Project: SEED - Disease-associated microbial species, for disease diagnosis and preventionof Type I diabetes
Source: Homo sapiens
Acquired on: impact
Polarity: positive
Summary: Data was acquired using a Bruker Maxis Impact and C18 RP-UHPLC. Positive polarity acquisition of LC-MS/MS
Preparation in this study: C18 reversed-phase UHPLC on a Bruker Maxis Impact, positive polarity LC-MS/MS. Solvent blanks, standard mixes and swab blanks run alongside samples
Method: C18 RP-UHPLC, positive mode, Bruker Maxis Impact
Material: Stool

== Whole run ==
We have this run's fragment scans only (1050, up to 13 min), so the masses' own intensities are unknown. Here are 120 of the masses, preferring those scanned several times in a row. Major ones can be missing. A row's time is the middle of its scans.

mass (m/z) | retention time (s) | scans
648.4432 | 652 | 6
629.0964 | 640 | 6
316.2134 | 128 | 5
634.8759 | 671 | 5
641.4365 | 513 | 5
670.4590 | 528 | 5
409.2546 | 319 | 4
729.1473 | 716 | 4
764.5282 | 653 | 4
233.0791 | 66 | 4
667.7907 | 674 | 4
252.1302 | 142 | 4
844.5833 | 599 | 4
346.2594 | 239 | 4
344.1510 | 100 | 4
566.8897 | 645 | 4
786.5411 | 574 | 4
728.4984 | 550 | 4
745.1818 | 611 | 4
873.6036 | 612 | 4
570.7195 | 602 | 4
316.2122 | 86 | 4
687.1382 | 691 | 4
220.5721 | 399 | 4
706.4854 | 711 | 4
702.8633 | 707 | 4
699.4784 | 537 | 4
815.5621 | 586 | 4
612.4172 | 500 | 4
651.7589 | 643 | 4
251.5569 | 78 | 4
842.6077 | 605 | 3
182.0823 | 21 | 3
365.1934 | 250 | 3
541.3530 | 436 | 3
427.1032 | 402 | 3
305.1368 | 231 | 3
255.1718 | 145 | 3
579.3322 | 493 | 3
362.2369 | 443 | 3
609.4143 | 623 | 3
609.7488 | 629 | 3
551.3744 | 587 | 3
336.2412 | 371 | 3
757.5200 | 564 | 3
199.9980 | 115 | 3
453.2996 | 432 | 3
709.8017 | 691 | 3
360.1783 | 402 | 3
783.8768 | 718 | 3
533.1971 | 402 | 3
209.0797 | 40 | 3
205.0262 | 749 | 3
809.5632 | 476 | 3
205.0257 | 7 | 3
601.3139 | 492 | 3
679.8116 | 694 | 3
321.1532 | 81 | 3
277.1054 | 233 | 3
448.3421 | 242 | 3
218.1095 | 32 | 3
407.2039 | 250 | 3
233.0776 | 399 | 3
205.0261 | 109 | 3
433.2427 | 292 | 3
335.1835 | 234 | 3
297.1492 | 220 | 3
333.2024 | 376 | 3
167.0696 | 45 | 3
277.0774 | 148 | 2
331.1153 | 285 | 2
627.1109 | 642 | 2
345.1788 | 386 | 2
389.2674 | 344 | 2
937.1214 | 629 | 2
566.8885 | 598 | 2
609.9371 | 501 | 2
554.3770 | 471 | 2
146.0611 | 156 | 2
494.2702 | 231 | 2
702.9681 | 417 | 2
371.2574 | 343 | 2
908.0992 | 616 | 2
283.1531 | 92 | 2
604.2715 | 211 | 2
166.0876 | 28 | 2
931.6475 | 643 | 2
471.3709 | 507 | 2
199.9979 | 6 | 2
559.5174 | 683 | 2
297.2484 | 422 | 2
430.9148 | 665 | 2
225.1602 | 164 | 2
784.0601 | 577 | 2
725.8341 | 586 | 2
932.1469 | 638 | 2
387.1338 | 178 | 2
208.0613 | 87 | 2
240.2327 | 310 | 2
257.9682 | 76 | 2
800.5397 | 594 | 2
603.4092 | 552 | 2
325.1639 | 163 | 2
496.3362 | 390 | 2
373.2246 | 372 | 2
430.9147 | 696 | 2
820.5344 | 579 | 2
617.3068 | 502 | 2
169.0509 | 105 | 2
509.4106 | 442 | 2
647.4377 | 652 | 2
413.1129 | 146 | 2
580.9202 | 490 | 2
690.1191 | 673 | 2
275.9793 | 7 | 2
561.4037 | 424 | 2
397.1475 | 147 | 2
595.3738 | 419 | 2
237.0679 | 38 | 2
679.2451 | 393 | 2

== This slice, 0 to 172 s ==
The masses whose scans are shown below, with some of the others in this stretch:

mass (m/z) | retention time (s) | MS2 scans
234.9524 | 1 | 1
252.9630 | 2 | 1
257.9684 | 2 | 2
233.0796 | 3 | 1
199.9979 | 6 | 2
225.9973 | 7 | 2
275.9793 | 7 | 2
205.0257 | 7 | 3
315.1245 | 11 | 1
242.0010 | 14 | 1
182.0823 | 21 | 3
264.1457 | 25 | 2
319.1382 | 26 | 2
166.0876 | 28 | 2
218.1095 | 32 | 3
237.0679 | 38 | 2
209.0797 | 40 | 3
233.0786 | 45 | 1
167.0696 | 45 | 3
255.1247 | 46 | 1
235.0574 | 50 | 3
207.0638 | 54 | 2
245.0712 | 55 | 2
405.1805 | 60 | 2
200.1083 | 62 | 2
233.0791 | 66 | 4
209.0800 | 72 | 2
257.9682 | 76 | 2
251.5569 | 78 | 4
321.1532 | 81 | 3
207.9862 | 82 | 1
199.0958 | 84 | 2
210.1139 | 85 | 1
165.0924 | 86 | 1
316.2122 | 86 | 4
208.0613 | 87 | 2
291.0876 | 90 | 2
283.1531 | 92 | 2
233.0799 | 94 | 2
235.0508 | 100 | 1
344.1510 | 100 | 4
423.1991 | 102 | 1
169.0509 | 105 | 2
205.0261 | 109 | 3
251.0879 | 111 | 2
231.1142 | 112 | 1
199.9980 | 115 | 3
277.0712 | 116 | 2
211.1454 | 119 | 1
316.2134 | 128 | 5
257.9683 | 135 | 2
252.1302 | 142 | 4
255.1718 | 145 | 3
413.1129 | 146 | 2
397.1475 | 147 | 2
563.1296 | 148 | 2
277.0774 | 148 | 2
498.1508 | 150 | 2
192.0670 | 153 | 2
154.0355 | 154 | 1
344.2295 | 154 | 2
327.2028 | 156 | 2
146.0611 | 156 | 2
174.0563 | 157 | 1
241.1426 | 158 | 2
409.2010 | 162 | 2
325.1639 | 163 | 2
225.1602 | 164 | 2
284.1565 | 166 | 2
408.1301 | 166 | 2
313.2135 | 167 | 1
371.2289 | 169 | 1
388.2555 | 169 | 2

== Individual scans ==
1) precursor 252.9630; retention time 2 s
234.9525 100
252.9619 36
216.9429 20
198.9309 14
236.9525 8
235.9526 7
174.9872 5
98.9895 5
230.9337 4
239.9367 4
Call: Likely inorganic or metal-containing ion.

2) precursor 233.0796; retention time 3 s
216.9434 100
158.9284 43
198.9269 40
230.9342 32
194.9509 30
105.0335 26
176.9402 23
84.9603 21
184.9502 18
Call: Likely inorganic or metal-containing ion. This scan alone may not settle the call.

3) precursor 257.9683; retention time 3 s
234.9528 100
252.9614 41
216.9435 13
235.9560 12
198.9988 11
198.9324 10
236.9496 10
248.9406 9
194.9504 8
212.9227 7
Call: Likely inorganic or metal-containing ion.

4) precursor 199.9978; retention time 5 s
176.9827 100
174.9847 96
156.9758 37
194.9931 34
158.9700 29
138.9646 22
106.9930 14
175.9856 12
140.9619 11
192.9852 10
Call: Likely inorganic or metal-containing ion.

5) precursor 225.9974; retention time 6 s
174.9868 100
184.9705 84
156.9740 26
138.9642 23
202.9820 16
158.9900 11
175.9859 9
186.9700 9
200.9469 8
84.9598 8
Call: Likely inorganic or metal-containing ion.

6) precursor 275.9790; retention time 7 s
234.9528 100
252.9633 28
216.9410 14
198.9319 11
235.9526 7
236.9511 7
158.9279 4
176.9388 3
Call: Likely inorganic or metal-containing ion.

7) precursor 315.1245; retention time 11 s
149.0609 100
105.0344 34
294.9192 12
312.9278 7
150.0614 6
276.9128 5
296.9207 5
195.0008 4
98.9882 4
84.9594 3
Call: Likely Diethylene glycol dibenzoate, O=C(OCCOCCOC(=O)c1ccccc1)c1ccccc1 or a close isomer (C18H18O5, [M+H]+).
Peak formulas, by exact mass: m/z 149.0609 C9H9O2+ loss of C9H10O3; m/z 105.0344 C7H5O+
Ranked candidates for C18H18O5 [M+H]+: Diethylene glycol dibenzoate, O=C(OCCOCCOC(=O)c1ccccc1)c1ccccc1 (0.43); other (0.57)

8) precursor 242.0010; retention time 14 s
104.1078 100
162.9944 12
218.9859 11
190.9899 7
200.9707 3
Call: Likely inorganic or metal-containing ion. This scan alone may not settle the call.

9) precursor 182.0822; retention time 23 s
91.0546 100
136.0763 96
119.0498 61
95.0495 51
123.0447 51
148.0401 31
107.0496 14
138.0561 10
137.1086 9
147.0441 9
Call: Likely Tyrosine, NC(Cc1ccc(O)cc1)C(=O)O (C9H11NO3, [M+H]+).
Peak formulas, by exact mass: m/z 148.0401 C8H6NO2+; m/z 147.0441 C9H7O2+ loss of H2O + NH3; m/z 138.0561 C7H8NO2+ loss of C2H4O; m/z 136.0763 C8H10NO+ tyrosine immonium; m/z 123.0447 C7H7O2+ loss of C2H5NO; m/z 119.0498 C8H7O+ loss of CH5NO2; m/z 107.0496 C7H7O+ hydroxybenzyl; m/z 95.0495 C6H7O+ from *c1ccc(O)cc1; m/z 91.0546 C7H7+ benzyl/tropylium
Ranked candidates for C9H11NO3 [M+H]+: Tyrosine, NC(Cc1ccc(O)cc1)C(=O)O (0.87); other (0.13)

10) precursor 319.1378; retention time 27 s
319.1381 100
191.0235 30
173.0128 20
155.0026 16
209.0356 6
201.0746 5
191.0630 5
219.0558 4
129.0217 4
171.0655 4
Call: Best ion formula, uncertain: C12H24NaO8+. This ion alone may not settle the call.

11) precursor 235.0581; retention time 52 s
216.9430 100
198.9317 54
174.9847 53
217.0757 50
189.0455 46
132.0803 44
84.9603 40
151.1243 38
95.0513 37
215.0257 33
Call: Best ion formula, uncertain: C10H12NaO5+. This ion alone may not settle the call.

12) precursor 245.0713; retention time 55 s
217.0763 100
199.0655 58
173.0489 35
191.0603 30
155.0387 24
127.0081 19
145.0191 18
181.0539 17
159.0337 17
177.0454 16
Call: Likely metal adduct ion. This scan alone may not settle the call.

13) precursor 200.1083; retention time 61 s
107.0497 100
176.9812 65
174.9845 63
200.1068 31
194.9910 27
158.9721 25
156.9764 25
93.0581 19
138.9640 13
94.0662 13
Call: C13H14NO+; most likely C13H13NO as [M+H]+. No structure assigned. Some main peaks are unassigned, so the spectrum may be mixed.

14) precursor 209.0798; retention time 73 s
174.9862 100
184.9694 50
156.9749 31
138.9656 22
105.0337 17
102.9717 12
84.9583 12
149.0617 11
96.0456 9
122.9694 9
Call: Likely inorganic or metal-containing ion.

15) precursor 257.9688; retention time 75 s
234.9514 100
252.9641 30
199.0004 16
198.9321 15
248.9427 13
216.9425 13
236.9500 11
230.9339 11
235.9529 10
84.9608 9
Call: Likely inorganic or metal-containing ion. This scan alone may not settle the call.

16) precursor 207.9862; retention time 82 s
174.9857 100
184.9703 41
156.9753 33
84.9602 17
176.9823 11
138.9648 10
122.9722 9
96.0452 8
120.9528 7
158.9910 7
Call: Likely inorganic or metal-containing ion.

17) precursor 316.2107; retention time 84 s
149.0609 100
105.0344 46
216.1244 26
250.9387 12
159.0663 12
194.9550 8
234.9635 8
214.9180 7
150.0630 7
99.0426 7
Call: Best ion formula, uncertain: C16H30NO5+. This scan alone may not settle the call.
Peak formulas, by exact mass: m/z 216.1244 C10H18NO4+ loss of C6H12O; m/z 159.0663 C7H11O4+ loss of C9H19NO; m/z 149.0609 C9H9O2+; m/z 105.0344 C7H5O+; m/z 99.0426 C5H7O2+
Ranked candidates for C16H29NO5 [M+H]+: COC(=O)CCC(=O)OCCN1C(C)(C)CC(O)CC1(C)C (0.23); other (0.77)

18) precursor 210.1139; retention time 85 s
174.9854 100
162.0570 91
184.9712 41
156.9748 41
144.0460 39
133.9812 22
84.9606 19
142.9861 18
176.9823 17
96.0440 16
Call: Best ion formula, uncertain: C11H16NO3+. Some main peaks are unassigned, so the spectrum may be mixed.

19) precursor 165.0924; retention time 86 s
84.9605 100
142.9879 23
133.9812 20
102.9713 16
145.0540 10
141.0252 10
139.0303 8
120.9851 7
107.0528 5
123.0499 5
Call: C10H13O2+; most likely C10H12O2 as [M+H]+. No structure assigned. Some main peaks are unassigned, so the spectrum may be mixed.

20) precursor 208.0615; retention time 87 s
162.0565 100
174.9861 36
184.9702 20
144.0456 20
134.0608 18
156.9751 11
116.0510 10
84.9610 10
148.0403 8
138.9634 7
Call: Reads as calcium adduct ion (CaC7H15NO2Na+).

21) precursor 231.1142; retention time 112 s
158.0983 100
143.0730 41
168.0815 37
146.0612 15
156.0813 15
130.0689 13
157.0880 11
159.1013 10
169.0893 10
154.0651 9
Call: Likely Tetrahydroharman-3-carboxylic acid, CC1NC(C(=O)O)Cc2c1[nH]c1ccccc21 (C13H14N2O2, [M+H]+).
Peak formulas, by exact mass: m/z 168.0815 C12H10N+ loss of CH5NO2; m/z 158.0983 C11H12N+ loss of C2H3NO2; m/z 156.0813 C11H10N+ loss of C2H5NO2; m/z 154.0651 C11H8N+ loss of C2H7NO2; m/z 146.0612 C9H8NO+ loss of C4H7NO
Ranked candidates for C13H14N2O2 [M+H]+: Tetrahydroharman-3-carboxylic acid, CC1NC(C(=O)O)Cc2c1[nH]c1ccccc21 (0.84); other (0.16)

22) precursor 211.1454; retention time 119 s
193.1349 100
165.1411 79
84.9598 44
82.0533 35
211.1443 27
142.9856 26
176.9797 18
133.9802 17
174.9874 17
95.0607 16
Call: C11H19N2O2+; most likely C11H18N2O2 as [M+H]+. No structure assigned.

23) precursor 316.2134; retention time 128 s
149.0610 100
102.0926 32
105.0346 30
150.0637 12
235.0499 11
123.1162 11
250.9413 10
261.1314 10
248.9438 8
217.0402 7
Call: Best ion formula, uncertain: C16H30NO5+.
Peak formulas, by exact mass: m/z 149.0610 C9H9O2+; m/z 123.1162 C9H15+ loss of C7H15NO5; m/z 105.0346 C7H5O+

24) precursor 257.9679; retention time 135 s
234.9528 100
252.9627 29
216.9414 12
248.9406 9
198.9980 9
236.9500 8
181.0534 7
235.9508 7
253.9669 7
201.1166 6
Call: Likely inorganic or metal-containing ion.

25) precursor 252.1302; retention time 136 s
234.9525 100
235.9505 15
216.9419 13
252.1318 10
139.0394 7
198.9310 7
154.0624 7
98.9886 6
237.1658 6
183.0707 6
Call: Likely inorganic or metal-containing ion.

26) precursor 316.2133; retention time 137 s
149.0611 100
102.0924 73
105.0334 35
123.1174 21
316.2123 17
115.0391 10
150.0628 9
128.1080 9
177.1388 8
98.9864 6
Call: C16H30NO5+; most likely C16H29NO5 as [M+H]+. No structure assigned. Class: Fatty Acyls.
Peak formulas, by exact mass: m/z 316.2123 C16H30NO5+ (precursor); m/z 149.0611 C9H9O2+; m/z 128.1080 C7H14NO+ loss of C9H16O4; m/z 123.1174 C9H15+ loss of C7H15NO5; m/z 115.0391 C5H7O3+; m/z 105.0334 C7H5O+; m/z 102.0924 C5H12NO+
Ranked candidates for C16H29NO5 [M+H]+: COC(=O)CCC(=O)OCCN1C(C)(C)CC(O)CC1(C)C (0.21); COC(=O)CCC(=O)OC1CC(C)(C)N(CCO)C(C)(C)C1 (in silico) (0.06); other (0.73)

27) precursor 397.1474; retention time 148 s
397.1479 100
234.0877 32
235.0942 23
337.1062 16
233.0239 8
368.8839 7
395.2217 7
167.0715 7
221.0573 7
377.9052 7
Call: Best ion formula, uncertain: C17H26NaO9+.
Peak formulas, by exact mass: m/z 397.1479 C17H26NaO9+ (precursor); m/z 235.0942 C11H16NaO4+ loss of C6H10O5; m/z 167.0715 C9H11O3+

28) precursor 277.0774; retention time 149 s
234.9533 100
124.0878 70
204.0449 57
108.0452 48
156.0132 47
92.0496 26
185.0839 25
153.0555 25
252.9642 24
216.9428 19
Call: Best ion formula, uncertain: C12H13N4O2S+.
Peak formulas, by exact mass: m/z 156.0132 C6H6NO2S+ loss of C6H7N3; m/z 124.0878 C6H10N3+ loss of C6H3NO2S; m/z 108.0452 C6H6NO+ loss of C6H7N3OS; m/z 92.0496 C6H6N+ loss of C6H7N3O2S

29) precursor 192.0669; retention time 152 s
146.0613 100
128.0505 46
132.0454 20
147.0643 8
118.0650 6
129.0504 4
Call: The ion is C7H14NO3S+.

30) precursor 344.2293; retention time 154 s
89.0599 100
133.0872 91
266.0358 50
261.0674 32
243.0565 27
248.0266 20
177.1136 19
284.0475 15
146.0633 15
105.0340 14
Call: [M+NH4]+ of C14H30O8; a weak lead is heptaethylene glycol, OCCOCCOCCOCCOCCOCCOCCO or something close to it. This scan alone may not settle the call.
Peak formulas, by exact mass: m/z 177.1136 C8H17O4+; m/z 133.0872 C6H13O3+; m/z 105.0340 C7H5O+; m/z 89.0599 C4H9O2+
Ranked candidates for C14H30O8 [M+NH4]+: heptaethylene glycol, OCCOCCOCCOCCOCCOCCOCCO (0.24); other (0.76)

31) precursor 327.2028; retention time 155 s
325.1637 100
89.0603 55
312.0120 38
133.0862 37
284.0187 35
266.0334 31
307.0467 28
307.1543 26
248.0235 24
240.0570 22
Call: Elutes with scan 30, and the two masses fit one molecule, C14H30O8, as [M+NH4]+ there and [M+H]+ here. So this ion is probably C14H31O8+.

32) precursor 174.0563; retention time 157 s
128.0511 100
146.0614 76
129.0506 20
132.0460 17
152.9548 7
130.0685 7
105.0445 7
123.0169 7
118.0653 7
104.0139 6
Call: Best ion formula, uncertain: C7H12NO2S+.

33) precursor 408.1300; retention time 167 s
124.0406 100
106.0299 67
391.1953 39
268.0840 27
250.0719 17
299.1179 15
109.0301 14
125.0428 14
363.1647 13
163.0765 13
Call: C19H22NO9+; most likely C19H21NO9 as [M+H]+. No structure assigned.
Peak formulas, by exact mass: m/z 268.0840 C12H14NO6+ loss of C7H8O3; m/z 250.0719 C12H12NO5+ loss of C7H10O4; m/z 163.0765 C10H11O2+; m/z 124.0406 C6H6NO2+; m/z 109.0301 C6H5O2+; m/z 106.0299 C6H4NO+

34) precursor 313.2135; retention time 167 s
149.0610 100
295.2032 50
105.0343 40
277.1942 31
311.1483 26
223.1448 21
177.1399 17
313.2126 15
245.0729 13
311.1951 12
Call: Best ion formula, uncertain: C16H29N2O4+.
Peak formulas, by exact mass: m/z 313.2126 C16H29N2O4+ (precursor); m/z 295.2032 C16H27N2O3+ loss of H2O; m/z 277.1942 C16H25N2O2+ loss of 2 H2O; m/z 223.1448 C12H19N2O2+ loss of C4H10O2; m/z 177.1399 C11H17N2+ loss of C5H12O4; m/z 149.0610 C9H9O2+; m/z 105.0343 C7H5O+
Ranked candidates for C16H28N2O4 [M+H]+: 3-[3,5,6-tris(3-hydroxypropyl)pyrazin-2-yl]propan-1-ol, OCCCc1nc(CCCO)c(CCCO)nc1CCCO (0.23); 2-[5-(3,4-dihydroxyhexan-2-yl)pyrazin-2-yl]hexane-3,4-diol, CCC(O)C(O)C(C)c1cnc(C(C)C(O)C(O)CC)cn1 (0.16); 3-[3,5,6-tris(3-hydroxypropyl)pyridazin-4-yl]propan-1-ol, OCCCc1nnc(CCCO)c(CCCO)c1CCCO (0.05); 1-[3,5,6-tris(1-hydroxypropyl)pyridazin-4-yl]propan-1-ol, CCC(O)c1nnc(C(O)CC)c(C(O)CC)c1C(O)CC (0.05); other (0.51)

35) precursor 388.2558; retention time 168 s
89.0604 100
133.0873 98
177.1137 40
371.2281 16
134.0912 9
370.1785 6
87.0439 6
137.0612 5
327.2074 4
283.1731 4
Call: Likely Octaethylene glycol, OCCOCCOCCOCCOCCOCCOCCOCCO (C16H34O9, [M+NH4]+).
Peak formulas, by exact mass: m/z 371.2281 C16H35O9+ loss of NH3; m/z 177.1137 C8H17O4+ from *CCOCCOCCOCCO; m/z 137.0612 C8H9O2+; m/z 133.0873 C6H13O3+ from *CCOCCOCCO; m/z 89.0604 C4H9O2+ from *CCOCCO; m/z 87.0439 C4H7O2+
Ranked candidates for C16H34O9 [M+NH4]+: Octaethylene glycol, OCCOCCOCCOCCOCCOCCOCCOCCO (0.87); other (0.13)

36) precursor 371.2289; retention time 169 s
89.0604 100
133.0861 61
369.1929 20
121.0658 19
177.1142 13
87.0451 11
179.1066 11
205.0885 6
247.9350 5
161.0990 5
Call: Comes out with scan 35, and the two masses fit one molecule, C16H34O9, as [M+NH4]+ there and [M+H]+ here. [M+H]+ of C16H34O9; best candidate, uncertain: Octaethylene glycol, OCCOCCOCCOCCOCCOCCOCCOCCO.
Peak formulas, by exact mass: m/z 179.1066 C11H15O2+; m/z 177.1142 C8H17O4+ loss of C8H18O5; m/z 133.0861 C6H13O3+; m/z 121.0658 C8H9O+; m/z 89.0604 C4H9O2+; m/z 87.0451 C4H7O2+
Ranked candidates for C16H34O9 [M+H]+: Octaethylene glycol, OCCOCCOCCOCCOCCOCCOCCOCCO (0.66); other (0.34)

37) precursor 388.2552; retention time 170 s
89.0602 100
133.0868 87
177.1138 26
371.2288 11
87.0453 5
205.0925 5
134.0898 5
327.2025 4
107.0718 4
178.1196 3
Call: Likely Octaethylene glycol, OCCOCCOCCOCCOCCOCCOCCOCCO (C16H34O9, [M+NH4]+). Class: Organooxygen compounds.
Peak formulas, by exact mass: m/z 371.2288 C16H35O9+ loss of NH3; m/z 327.2025 C14H31O8+ from *OCCOCCOCCOCCOCCOCCOCCO; m/z 177.1138 C8H17O4+ from *CCOCCOCCOCCO; m/z 133.0868 C6H13O3+ from *CCOCCOCCO; m/z 89.0602 C4H9O2+ from *CCOCCO; m/z 87.0453 C4H7O2+
Ranked candidates for C16H34O9 [M+NH4]+: Octaethylene glycol, OCCOCCOCCOCCOCCOCCOCCOCCO (0.87); other (0.13)

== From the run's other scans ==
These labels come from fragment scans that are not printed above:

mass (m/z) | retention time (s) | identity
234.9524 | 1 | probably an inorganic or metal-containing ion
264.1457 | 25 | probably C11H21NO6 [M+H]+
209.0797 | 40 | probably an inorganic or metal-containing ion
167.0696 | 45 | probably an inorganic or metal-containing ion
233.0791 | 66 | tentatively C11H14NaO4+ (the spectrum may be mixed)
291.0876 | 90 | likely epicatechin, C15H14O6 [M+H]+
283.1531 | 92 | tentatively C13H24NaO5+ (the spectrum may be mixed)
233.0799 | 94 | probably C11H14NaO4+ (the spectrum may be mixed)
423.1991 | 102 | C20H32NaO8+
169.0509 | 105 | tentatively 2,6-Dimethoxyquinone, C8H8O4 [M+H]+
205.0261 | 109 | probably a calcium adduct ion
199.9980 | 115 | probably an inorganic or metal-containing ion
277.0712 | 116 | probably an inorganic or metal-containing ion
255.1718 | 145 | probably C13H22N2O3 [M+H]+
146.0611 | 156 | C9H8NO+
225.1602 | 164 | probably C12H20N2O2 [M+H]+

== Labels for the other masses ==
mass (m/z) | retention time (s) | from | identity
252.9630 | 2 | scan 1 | probably an inorganic or metal-containing ion
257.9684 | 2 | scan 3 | probably an inorganic or metal-containing ion
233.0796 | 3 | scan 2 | probably an inorganic or metal-containing ion
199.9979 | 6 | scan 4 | probably an inorganic or metal-containing ion
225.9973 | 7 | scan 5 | probably an inorganic or metal-containing ion
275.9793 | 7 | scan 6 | probably an inorganic or metal-containing ion
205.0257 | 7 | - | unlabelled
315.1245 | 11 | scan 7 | likely Diethylene glycol dibenzoate or an isomer, C18H18O5 [M+H]+, usually a lab contaminant
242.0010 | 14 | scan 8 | probably an inorganic or metal-containing ion
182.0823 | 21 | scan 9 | likely Tyrosine, C9H11NO3 [M+H]+
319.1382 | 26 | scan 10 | tentatively C12H24NaO8+
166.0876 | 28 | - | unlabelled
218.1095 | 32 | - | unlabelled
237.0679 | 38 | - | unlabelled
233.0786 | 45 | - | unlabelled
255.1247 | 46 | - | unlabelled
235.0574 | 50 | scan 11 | tentatively C10H12NaO5+
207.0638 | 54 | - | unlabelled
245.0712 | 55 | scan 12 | probably a metal adduct ion
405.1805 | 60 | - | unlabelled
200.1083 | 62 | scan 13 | probably C13H13NO [M+H]+ (the spectrum may be mixed)
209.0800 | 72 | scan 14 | probably an inorganic or metal-containing ion
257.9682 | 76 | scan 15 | probably an inorganic or metal-containing ion
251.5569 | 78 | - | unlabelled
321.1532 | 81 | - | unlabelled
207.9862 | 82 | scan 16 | probably an inorganic or metal-containing ion
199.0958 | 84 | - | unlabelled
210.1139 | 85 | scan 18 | tentatively C11H16NO3+ (the spectrum may be mixed)
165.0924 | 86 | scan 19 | probably C10H12O2 [M+H]+ (the spectrum may be mixed)
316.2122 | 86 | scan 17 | tentatively C16H30NO5+
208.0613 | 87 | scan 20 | probably a calcium adduct ion
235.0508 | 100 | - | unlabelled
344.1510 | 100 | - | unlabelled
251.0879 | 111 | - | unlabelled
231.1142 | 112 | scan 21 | likely Tetrahydroharman-3-carboxylic acid, C13H14N2O2 [M+H]+
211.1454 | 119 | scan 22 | probably C11H18N2O2 [M+H]+
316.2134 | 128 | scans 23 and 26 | probably C16H29NO5 [M+H]+
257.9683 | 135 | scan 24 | probably an inorganic or metal-containing ion
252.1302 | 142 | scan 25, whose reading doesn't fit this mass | unlabelled
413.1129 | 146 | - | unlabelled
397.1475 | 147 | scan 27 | tentatively C17H26NaO9+
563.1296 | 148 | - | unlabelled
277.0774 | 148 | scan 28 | tentatively C12H13N4O2S+
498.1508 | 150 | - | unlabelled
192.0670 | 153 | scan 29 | probably C7H14NO3S+
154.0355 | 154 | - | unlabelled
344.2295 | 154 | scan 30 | tentatively heptaethylene glycol or an isomer, C14H30O8 [M+NH4]+, usually a lab contaminant
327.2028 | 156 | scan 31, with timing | probably [M+H]+ of the molecule that gives 344.2295 (tentatively heptaethylene glycol or an isomer), usually a lab contaminant
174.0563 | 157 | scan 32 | tentatively C7H12NO2S+
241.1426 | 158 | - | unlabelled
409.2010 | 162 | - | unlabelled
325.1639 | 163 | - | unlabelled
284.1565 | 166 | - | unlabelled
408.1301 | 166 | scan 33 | probably C19H21NO9 [M+H]+
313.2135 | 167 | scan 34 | tentatively C16H29N2O4+
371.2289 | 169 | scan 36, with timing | probably [M+H]+ of the molecule that gives 388.2555 (likely Octaethylene glycol), usually a lab contaminant
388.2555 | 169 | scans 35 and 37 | likely Octaethylene glycol, C16H34O9 [M+NH4]+, usually a lab contaminant

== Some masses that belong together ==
- At 154 s, 2 masses probably come from one molecule, tentatively heptaethylene glycol or an isomer (C14H30O8), usually a lab contaminant: 344.2295 [M+NH4]+ and 327.2028 [M+H]+.
- At 169 s, 2 masses probably come from one molecule, likely Octaethylene glycol (C16H34O9), usually a lab contaminant: 388.2555 [M+NH4]+ and 371.2289 [M+H]+.